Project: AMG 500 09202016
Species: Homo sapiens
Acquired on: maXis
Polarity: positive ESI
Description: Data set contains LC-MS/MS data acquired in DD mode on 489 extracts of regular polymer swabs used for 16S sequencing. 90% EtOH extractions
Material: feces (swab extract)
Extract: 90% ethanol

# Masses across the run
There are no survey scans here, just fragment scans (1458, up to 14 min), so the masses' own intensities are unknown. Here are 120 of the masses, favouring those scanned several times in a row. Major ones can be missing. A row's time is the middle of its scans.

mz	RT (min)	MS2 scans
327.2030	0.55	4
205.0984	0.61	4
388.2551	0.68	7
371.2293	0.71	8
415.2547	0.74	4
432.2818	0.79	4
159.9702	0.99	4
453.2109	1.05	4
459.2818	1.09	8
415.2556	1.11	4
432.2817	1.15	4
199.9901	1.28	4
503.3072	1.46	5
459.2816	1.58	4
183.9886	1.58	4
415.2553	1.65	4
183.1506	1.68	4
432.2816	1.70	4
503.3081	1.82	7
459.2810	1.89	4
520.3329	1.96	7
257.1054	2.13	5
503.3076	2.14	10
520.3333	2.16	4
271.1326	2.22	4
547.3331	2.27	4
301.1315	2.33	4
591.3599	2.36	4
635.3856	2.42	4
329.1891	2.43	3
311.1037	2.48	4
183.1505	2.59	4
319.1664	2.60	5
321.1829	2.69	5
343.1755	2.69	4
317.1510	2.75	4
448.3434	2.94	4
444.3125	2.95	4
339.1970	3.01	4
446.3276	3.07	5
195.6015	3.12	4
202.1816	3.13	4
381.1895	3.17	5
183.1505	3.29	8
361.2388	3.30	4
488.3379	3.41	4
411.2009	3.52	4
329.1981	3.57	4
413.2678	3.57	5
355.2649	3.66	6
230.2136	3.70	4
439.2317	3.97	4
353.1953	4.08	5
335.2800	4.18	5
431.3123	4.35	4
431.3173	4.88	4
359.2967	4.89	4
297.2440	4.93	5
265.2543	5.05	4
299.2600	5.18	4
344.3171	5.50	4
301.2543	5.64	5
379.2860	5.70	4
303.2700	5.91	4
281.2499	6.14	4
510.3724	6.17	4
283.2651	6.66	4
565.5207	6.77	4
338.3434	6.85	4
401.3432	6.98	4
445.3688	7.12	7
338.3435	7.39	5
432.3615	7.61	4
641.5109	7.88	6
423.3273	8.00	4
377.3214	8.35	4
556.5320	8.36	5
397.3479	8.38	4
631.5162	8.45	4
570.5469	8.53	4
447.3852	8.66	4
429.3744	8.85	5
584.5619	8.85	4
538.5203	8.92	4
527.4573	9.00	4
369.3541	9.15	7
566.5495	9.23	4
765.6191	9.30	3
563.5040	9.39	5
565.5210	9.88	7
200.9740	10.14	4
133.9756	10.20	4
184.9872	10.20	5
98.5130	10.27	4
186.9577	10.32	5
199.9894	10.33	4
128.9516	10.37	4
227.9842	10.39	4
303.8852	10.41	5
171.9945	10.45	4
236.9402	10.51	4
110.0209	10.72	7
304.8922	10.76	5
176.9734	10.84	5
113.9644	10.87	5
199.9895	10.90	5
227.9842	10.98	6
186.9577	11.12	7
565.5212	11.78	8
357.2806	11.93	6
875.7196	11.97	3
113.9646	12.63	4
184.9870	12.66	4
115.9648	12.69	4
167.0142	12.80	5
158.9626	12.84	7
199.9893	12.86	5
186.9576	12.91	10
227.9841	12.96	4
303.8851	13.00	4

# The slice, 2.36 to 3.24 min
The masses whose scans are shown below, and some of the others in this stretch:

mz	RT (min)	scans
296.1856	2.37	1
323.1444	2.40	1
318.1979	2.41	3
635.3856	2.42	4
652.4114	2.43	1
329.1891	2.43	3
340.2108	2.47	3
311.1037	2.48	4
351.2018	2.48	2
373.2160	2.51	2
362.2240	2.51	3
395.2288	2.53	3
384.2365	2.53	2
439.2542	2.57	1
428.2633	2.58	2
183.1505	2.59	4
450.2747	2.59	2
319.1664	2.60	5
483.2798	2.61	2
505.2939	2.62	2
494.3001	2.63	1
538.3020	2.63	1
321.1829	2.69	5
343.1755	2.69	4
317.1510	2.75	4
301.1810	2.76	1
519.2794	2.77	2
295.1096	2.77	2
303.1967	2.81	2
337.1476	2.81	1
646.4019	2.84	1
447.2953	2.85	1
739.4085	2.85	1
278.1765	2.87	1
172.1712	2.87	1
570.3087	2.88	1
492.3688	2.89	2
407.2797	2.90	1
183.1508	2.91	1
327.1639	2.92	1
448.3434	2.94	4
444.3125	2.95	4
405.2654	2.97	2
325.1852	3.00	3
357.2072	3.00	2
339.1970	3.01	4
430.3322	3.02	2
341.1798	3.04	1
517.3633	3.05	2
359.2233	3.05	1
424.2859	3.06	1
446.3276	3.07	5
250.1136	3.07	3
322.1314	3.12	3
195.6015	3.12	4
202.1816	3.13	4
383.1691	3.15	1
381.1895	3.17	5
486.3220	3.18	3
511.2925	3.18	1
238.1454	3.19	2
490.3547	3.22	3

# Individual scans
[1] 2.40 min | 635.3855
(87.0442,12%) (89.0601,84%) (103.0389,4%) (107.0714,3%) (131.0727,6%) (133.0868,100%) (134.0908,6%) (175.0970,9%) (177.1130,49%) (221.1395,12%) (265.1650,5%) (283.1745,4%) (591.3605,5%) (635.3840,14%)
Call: [M+H]+ of C28H58O15, probably HO-PEG14-OH, OCCOCCOCCOCCOCCOCCOCCOCCOCCOCCOCCOCCOCCOCCO. Estimated probability 0.80. Class: Organooxygen compounds.
Structure candidates for C28H58O15 [M+H]+, most likely first:
0.80 HO-PEG14-OH, OCCOCCOCCOCCOCCOCCOCCOCCOCCOCCOCCOCCOCCOCCO
0.20 something else
Peak formulas, by exact mass:
87.0442 = C4H7O2+
89.0601 = C4H9O2+ (*CCOCCO)
133.0868 = C6H13O3+ (*CCOCCOCCO)
175.0970 = C8H15O4+
177.1130 = C8H17O4+ (*CCOCCOCCOCCO)
221.1395 = C10H21O5+ (*CCOCCOCCOCCOCCO)
265.1650 = C12H25O6+ (*CCOCCOCCOCCOCCOCCO)
283.1745 = C12H27O7+ (*OCCOCCOCCOCCOCCOCCO)
591.3605 = C26H55O14+
635.3840 = C28H59O15+ (precursor)

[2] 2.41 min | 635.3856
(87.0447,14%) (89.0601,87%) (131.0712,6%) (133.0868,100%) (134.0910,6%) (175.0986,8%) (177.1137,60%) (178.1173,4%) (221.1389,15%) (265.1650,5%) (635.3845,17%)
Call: [M+H]+ of C28H58O15; best candidate, uncertain: HO-PEG14-OH, OCCOCCOCCOCCOCCOCCOCCOCCOCCOCCOCCOCCOCCOCCO. Estimated probability 0.68. Class: Organooxygen compounds.
Structure candidates for C28H58O15 [M+H]+, most likely first:
0.68 HO-PEG14-OH, OCCOCCOCCOCCOCCOCCOCCOCCOCCOCCOCCOCCOCCOCCO
0.32 something else
Peak formulas, by exact mass:
87.0447 = C4H7O2+
89.0601 = C4H9O2+
131.0712 = C6H11O3+
133.0868 = C6H13O3+
175.0986 = C8H15O4+
177.1137 = C8H17O4+
221.1389 = C10H21O5+
265.1650 = C12H25O6+
635.3845 = C28H59O15+ (precursor)

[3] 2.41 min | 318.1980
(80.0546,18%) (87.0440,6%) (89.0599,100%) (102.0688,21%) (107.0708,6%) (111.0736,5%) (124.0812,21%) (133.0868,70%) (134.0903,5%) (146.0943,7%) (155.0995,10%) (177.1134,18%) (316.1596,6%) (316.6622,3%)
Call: Low-mass fragments fit 107.0708 C4H11O3+, 89.0599 C4H9O2+, 87.0440 C4H7O2+. Possible markers: 89.0599 (polyethylene glycol unit).

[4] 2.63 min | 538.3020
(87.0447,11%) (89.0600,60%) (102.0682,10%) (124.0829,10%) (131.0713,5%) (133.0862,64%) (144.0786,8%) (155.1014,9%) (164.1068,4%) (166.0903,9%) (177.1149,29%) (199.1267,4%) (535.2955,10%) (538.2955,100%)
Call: Low-mass fragments fit 89.0600 C4H9O2+, 87.0447 C4H7O2+. Possible markers: 89.0600 (polyethylene glycol unit).

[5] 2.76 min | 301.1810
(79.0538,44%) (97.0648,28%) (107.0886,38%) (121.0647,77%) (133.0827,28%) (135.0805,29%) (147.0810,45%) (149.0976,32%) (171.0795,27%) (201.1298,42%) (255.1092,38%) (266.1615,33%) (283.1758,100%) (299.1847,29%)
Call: Not annotated.

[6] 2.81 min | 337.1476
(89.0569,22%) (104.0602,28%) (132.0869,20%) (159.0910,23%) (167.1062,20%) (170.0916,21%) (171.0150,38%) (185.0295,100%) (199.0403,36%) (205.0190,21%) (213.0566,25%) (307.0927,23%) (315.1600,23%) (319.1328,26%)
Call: No annotation.

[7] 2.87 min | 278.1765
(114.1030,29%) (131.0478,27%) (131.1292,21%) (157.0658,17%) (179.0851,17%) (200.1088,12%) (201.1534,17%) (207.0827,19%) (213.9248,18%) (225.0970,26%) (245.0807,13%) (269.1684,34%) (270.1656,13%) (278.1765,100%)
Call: Ion formula C16H24NO3+; adduct and structure open. A better scan would help confirm this.

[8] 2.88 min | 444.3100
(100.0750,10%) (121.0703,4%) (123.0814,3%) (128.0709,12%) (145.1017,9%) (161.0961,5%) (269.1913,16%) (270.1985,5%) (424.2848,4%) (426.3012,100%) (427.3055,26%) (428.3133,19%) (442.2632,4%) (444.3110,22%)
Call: Ion C27H42NO4+, likely [M+H]+ of C27H41NO4; structure open. Estimated probability 0.79.
Peak formulas, by exact mass:
100.0750 = C5H10NO+
128.0709 = C6H10NO2+
145.1017 = C11H13+
161.0961 = C11H13O+
269.1913 = C19H25O+
426.3012 = C27H40NO3+
444.3110 = C27H42NO4+ (precursor)

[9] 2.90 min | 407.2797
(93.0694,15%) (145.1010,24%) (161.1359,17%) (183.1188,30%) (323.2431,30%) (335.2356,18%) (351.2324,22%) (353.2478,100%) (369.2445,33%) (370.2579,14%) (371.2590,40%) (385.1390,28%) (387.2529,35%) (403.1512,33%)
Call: Ion formula C24H39O5+; adduct and structure open.

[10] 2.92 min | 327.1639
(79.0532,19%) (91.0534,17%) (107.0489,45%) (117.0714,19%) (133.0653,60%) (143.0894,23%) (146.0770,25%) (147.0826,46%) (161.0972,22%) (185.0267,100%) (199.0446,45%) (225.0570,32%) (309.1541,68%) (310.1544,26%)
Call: Formula candidates: C17H27O4S+ 0.48. Neutral losses: H2O to 309.1541. Low-mass fragments fit 117.0714 C9H9+.

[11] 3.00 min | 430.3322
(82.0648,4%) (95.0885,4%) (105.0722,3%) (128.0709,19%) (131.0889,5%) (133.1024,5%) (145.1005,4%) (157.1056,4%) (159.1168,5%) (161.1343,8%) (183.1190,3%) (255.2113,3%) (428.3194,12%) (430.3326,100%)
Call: Ion formula C27H44NO3+; adduct and structure open.

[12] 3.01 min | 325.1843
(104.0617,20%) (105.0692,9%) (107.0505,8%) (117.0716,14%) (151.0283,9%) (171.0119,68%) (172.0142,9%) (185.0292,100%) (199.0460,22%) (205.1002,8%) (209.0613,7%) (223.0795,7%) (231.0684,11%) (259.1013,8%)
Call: Ion C18H29O3S+, likely [M+H]+ of C18H28O3S; structure open. Estimated probability 0.74. Class: Benzene and substituted derivatives.
Peak formulas, by exact mass:
105.0692 = C8H9+
107.0505 = C7H7O+
117.0716 = C9H9+
171.0119 = C7H7O3S+
185.0292 = C8H9O3S+
223.0795 = C12H15O2S+

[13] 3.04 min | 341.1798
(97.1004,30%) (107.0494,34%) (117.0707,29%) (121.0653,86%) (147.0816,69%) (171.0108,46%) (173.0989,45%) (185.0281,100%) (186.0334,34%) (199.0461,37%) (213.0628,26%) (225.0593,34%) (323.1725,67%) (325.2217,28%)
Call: Tentative composition C18H29O4S+. Estimated probability 0.55.
Structure candidates for C18H28O4S [M+H]+, most likely first:
0.22 5-(4-methoxyphenyl)-8,8-dimethylnon-6-ene-1-sulfonic acid, COc1ccc(C(C=CC(C)(C)C)CCCCS(=O)(=O)O)cc1
0.78 something else
Peak formulas, by exact mass:
97.1004 = C7H13+
107.0494 = C7H7O+
117.0707 = C9H9+
121.0653 = C8H9O+
147.0816 = C10H11O+
171.0108 = C7H7O3S+
173.0989 = C9H17OS+
185.0281 = C8H9O3S+
225.0593 = C11H13O3S+

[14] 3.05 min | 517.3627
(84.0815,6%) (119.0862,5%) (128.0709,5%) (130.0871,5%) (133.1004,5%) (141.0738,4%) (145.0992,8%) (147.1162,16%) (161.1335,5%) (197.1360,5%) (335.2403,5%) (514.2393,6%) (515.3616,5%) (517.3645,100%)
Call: Low-mass fragments fit 161.1335 C12H17+, 119.0862 C9H11+, 84.0815 C5H10N+. Possible markers: 84.0815 (lysine or pipecolate immonium).

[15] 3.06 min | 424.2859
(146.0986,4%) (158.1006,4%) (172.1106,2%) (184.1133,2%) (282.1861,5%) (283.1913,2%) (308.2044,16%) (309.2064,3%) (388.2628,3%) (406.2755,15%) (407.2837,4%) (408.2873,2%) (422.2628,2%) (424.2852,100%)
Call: Tentative composition C27H38NO3+. Estimated probability 0.73.
Peak formulas, by exact mass:
146.0986 = C10H12N+
184.1133 = C13H14N+
282.1861 = C19H24NO+
308.2044 = C21H26NO+
388.2628 = C27H34NO+
406.2755 = C27H36NO2+
424.2852 = C27H38NO3+ (precursor)

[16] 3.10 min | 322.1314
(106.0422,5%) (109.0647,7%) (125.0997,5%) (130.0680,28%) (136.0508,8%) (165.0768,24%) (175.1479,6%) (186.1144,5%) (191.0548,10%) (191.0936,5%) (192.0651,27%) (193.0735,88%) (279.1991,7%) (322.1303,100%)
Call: [M+H]+ of C17H15N5O2; best candidate, uncertain: 11S-(-)-penilloid A, O=C1NC(Cc2c[nH]c3ccccc23)C(=O)NC1=Cc1cnc[nH]1. Estimated probability 0.51.
Structure candidates for C17H15N5O2 [M+H]+, most likely first:
0.51 11S-(-)-penilloid A, O=C1NC(Cc2c[nH]c3ccccc23)C(=O)NC1=Cc1cnc[nH]1
0.18 O=C1NC(Cc2c[nH]c3ccccc23)C(=O)NC1=Cc1ncc[nH]1
0.31 something else
Peak formulas, by exact mass:
109.0647 = C7H9O+
136.0508 = C6H6N3O+
165.0768 = C7H9N4O+
191.0936 = C9H11N4O+
193.0735 = C8H9N4O2+
322.1303 = C17H16N5O2+ (precursor)

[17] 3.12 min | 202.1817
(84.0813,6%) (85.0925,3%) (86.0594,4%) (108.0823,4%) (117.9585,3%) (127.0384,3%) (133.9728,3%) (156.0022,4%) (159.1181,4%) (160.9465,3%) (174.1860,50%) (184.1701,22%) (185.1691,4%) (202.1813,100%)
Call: Ion C11H24NO2+, likely [M+H]+ of C11H23NO2; structure open. Estimated probability 0.78.
Peak formulas, by exact mass:
84.0813 = C5H10N+
86.0594 = C4H8NO+
108.0823 = C7H10N+
174.1860 = C10H24NO+
184.1701 = C11H22NO+
202.1813 = C11H24NO2+ (precursor)

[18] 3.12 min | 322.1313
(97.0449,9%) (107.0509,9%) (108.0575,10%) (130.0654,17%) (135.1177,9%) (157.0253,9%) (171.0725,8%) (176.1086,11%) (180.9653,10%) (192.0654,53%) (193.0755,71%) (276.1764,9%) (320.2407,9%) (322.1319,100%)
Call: [M+H]+ of C17H15N5O2; best candidate, uncertain: 11S-(-)-penilloid A, O=C1NC(Cc2c[nH]c3ccccc23)C(=O)NC1=Cc1cnc[nH]1. Estimated probability 0.62.
Structure candidates for C17H15N5O2 [M+H]+, most likely first:
0.62 11S-(-)-penilloid A, O=C1NC(Cc2c[nH]c3ccccc23)C(=O)NC1=Cc1cnc[nH]1
0.38 something else
Peak formulas, by exact mass:
107.0509 = C7H7O+
130.0654 = C9H8N+
193.0755 = C13H9N2+
322.1319 = C17H16N5O2+ (precursor)

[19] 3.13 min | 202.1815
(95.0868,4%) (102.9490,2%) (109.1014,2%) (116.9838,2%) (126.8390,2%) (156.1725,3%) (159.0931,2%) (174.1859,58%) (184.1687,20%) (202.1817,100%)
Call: Ion C11H24NO2+, likely [M+H]+ of C11H23NO2; structure open. A better scan would help confirm this. Estimated probability 0.88.
Peak formulas, by exact mass:
95.0868 = C7H11+
174.1859 = C10H24NO+
202.1817 = C11H24NO2+ (precursor)

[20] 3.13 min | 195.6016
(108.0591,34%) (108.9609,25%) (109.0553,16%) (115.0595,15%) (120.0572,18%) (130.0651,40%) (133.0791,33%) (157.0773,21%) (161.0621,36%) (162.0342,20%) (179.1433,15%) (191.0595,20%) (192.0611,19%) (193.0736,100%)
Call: Unknown.

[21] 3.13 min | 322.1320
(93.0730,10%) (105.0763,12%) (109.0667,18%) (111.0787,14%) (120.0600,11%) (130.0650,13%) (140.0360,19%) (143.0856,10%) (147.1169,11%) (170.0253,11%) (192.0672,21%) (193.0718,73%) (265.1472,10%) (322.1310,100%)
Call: Tentative composition C17H16N5O2+. A better scan would help confirm this.

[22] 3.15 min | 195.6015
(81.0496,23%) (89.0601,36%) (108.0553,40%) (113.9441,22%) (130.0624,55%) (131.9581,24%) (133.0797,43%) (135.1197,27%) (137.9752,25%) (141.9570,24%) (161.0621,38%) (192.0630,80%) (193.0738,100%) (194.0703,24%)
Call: Not annotated.

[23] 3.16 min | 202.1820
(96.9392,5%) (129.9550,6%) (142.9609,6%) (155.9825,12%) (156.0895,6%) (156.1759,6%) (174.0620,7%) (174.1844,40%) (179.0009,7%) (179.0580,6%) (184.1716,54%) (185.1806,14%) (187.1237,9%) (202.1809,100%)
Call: Tentative composition C11H24NO2+.

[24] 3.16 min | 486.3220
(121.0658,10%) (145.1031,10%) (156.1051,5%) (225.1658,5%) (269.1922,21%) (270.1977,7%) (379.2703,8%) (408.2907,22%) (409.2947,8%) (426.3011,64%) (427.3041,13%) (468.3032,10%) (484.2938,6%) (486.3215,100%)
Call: Ion C29H44NO5+, likely [M+H]+ of C29H43NO5; structure open. Estimated probability 0.78.
Peak formulas, by exact mass:
121.0658 = C8H9O+
145.1031 = C11H13+
225.1658 = C17H21+
269.1922 = C19H25O+
408.2907 = C27H38NO2+
426.3011 = C27H40NO3+
486.3215 = C29H44NO5+ (precursor)

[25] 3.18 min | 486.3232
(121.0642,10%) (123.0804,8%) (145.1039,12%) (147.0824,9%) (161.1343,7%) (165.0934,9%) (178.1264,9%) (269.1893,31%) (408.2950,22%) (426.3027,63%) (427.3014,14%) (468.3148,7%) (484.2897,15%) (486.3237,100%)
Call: Tentative composition C29H44NO5+. Estimated probability 0.80.
Peak formulas, by exact mass:
121.0642 = C8H9O+
123.0804 = C8H11O+
147.0824 = C10H11O+
161.1343 = C12H17+
165.0934 = C10H13O2+
269.1893 = C19H25O+
408.2950 = C27H38NO2+
426.3027 = C27H40NO3+
468.3148 = C29H42NO4+
486.3237 = C29H44NO5+ (precursor)

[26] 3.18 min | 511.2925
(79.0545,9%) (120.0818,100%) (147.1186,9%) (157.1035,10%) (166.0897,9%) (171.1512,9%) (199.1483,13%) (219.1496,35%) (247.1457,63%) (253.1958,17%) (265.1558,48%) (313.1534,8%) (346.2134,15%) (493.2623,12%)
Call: Tentative composition C28H39N4O5+. Estimated probability 0.56.
Structure candidates for C28H38N4O5 [M+H]+, most likely first:
0.22 Bilaid A, CC(C)C(NC(=O)C(N)Cc1ccccc1)C(=O)NC(C(=O)NC(Cc1ccccc1)C(=O)O)C(C)C
0.03 CCCC(NC(=O)C(Cc1ccccc1)NC(=O)C(NC(=O)C(N)Cc1ccccc1)C(C)C)C(=O)O (in silico)
0.03 CC(C)C(NC(=O)C(Cc1ccccc1)NC(=O)C(NC(=O)C(N)Cc1ccccc1)C(C)C)C(=O)O (in silico)
0.72 something else
Peak formulas, by exact mass:
79.0545 = C6H7+
120.0818 = C8H10N+
147.1186 = C11H15+
157.1035 = C12H13+
171.1512 = C9H19N2O+
199.1483 = C15H19+
219.1496 = C13H19N2O+
247.1457 = C14H19N2O2+
253.1958 = C19H25+
265.1558 = C14H21N2O3+
313.1534 = C13H21N4O5+
346.2134 = C19H28N3O3+

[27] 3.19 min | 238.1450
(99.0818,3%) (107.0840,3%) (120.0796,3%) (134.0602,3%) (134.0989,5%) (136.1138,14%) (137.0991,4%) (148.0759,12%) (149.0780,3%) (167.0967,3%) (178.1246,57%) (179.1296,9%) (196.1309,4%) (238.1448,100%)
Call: Ion C13H20NO3+, likely [M+H]+ of C13H19NO3; structure open. A better scan would help confirm this. Estimated probability 0.83.
Peak formulas, by exact mass:
99.0818 = C6H11O+
134.0602 = C8H8NO+
136.1138 = C9H14N+
148.0759 = C9H10NO+
178.1246 = C11H16NO+
238.1448 = C13H20NO3+ (precursor)

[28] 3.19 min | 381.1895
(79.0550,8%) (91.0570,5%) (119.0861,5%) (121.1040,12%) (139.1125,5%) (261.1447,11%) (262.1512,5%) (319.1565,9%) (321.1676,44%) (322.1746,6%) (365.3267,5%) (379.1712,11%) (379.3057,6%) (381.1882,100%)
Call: Tentative composition C18H30NaO7+. Estimated probability 0.56.
Peak formulas, by exact mass:
79.0550 = C6H7+
119.0861 = C9H11+
139.1125 = C9H15O+
321.1676 = C16H26NaO5+
381.1882 = C18H30NaO7+ (precursor)

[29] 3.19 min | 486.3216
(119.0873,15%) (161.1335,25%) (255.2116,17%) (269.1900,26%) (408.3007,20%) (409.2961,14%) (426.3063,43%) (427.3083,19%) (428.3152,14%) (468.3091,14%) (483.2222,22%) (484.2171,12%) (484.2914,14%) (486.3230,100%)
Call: Tentative composition C29H44NO5+. Estimated probability 0.63.
Peak formulas, by exact mass:
119.0873 = C9H11+
161.1335 = C12H17+
255.2116 = C19H27+
269.1900 = C19H25O+
409.2961 = C24H41O5+
426.3063 = C27H40NO3+
428.3152 = C27H42NO3+
486.3230 = C29H44NO5+ (precursor)

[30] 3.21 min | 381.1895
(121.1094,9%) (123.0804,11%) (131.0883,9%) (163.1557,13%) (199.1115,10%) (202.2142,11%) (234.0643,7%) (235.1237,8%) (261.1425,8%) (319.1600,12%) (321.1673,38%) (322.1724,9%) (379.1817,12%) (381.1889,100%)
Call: Tentative composition C18H30NaO7+. A better scan would help confirm this.

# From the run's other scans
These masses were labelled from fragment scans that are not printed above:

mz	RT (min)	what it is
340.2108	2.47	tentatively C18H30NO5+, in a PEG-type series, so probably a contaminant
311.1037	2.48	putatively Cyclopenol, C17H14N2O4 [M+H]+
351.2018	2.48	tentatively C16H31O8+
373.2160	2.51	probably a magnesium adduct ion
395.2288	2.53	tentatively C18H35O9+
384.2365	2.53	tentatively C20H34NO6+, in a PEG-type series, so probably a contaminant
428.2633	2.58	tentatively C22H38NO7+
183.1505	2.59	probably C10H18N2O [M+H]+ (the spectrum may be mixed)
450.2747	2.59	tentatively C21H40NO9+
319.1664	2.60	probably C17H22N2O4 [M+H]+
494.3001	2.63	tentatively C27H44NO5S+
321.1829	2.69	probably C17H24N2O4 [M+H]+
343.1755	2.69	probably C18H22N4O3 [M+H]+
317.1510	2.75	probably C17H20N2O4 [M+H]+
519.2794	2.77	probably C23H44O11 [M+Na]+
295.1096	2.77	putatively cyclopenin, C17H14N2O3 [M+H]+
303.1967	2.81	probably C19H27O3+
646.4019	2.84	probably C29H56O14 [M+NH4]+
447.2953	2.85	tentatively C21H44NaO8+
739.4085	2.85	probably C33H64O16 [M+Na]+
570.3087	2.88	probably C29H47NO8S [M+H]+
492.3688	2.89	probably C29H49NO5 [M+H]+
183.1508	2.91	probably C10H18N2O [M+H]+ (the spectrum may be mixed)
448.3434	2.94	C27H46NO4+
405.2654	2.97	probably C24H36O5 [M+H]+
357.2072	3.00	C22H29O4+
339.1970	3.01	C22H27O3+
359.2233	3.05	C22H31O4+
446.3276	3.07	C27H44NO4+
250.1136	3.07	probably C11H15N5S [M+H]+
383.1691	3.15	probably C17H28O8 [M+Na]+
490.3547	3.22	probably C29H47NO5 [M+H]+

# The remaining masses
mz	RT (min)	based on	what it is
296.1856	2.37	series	probably a PEG-type polymer or detergent, in a series with steps of C2H4O
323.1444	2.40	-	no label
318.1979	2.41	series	probably a PEG-type polymer or detergent, in a series with steps of C2H4O
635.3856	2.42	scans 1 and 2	likely HO-PEG14-OH, C28H58O15 [M+H]+, usually a lab contaminant
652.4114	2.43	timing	probably [M+NH4]+ of the molecule that gives 635.3856 (likely HO-PEG14-OH), usually a lab contaminant
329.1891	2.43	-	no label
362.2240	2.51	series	probably a PEG-type polymer or detergent, in a series with steps of C2H4O
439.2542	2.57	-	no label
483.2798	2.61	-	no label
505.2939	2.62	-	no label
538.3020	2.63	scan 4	no label
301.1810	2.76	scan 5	no label
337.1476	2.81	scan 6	no label
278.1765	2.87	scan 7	probably C16H24NO3+
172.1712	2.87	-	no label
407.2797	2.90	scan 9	probably C24H39O5+
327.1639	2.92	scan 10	no label
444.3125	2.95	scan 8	probably C27H41NO4 [M+H]+
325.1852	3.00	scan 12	probably C18H28O3S [M+H]+
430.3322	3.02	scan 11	probably C27H44NO3+
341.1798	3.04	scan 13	tentatively C18H29O4S+
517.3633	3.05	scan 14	no label
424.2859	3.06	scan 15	tentatively C27H38NO3+
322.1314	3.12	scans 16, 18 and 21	tentatively 11S-(-)-penilloid A, C17H15N5O2 [M+H]+
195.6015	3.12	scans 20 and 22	no label
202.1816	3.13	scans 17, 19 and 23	probably C11H23NO2 [M+H]+
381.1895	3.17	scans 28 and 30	tentatively C18H30NaO7+
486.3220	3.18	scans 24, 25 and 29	probably C29H43NO5 [M+H]+
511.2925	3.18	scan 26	tentatively C28H39N4O5+
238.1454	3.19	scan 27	probably C13H19NO3 [M+H]+

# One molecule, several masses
- At 2.42 min, 2 masses probably come from one molecule, likely HO-PEG14-OH (C28H58O15), usually a lab contaminant: 635.3856 [M+H]+ and 652.4114 [M+NH4]+.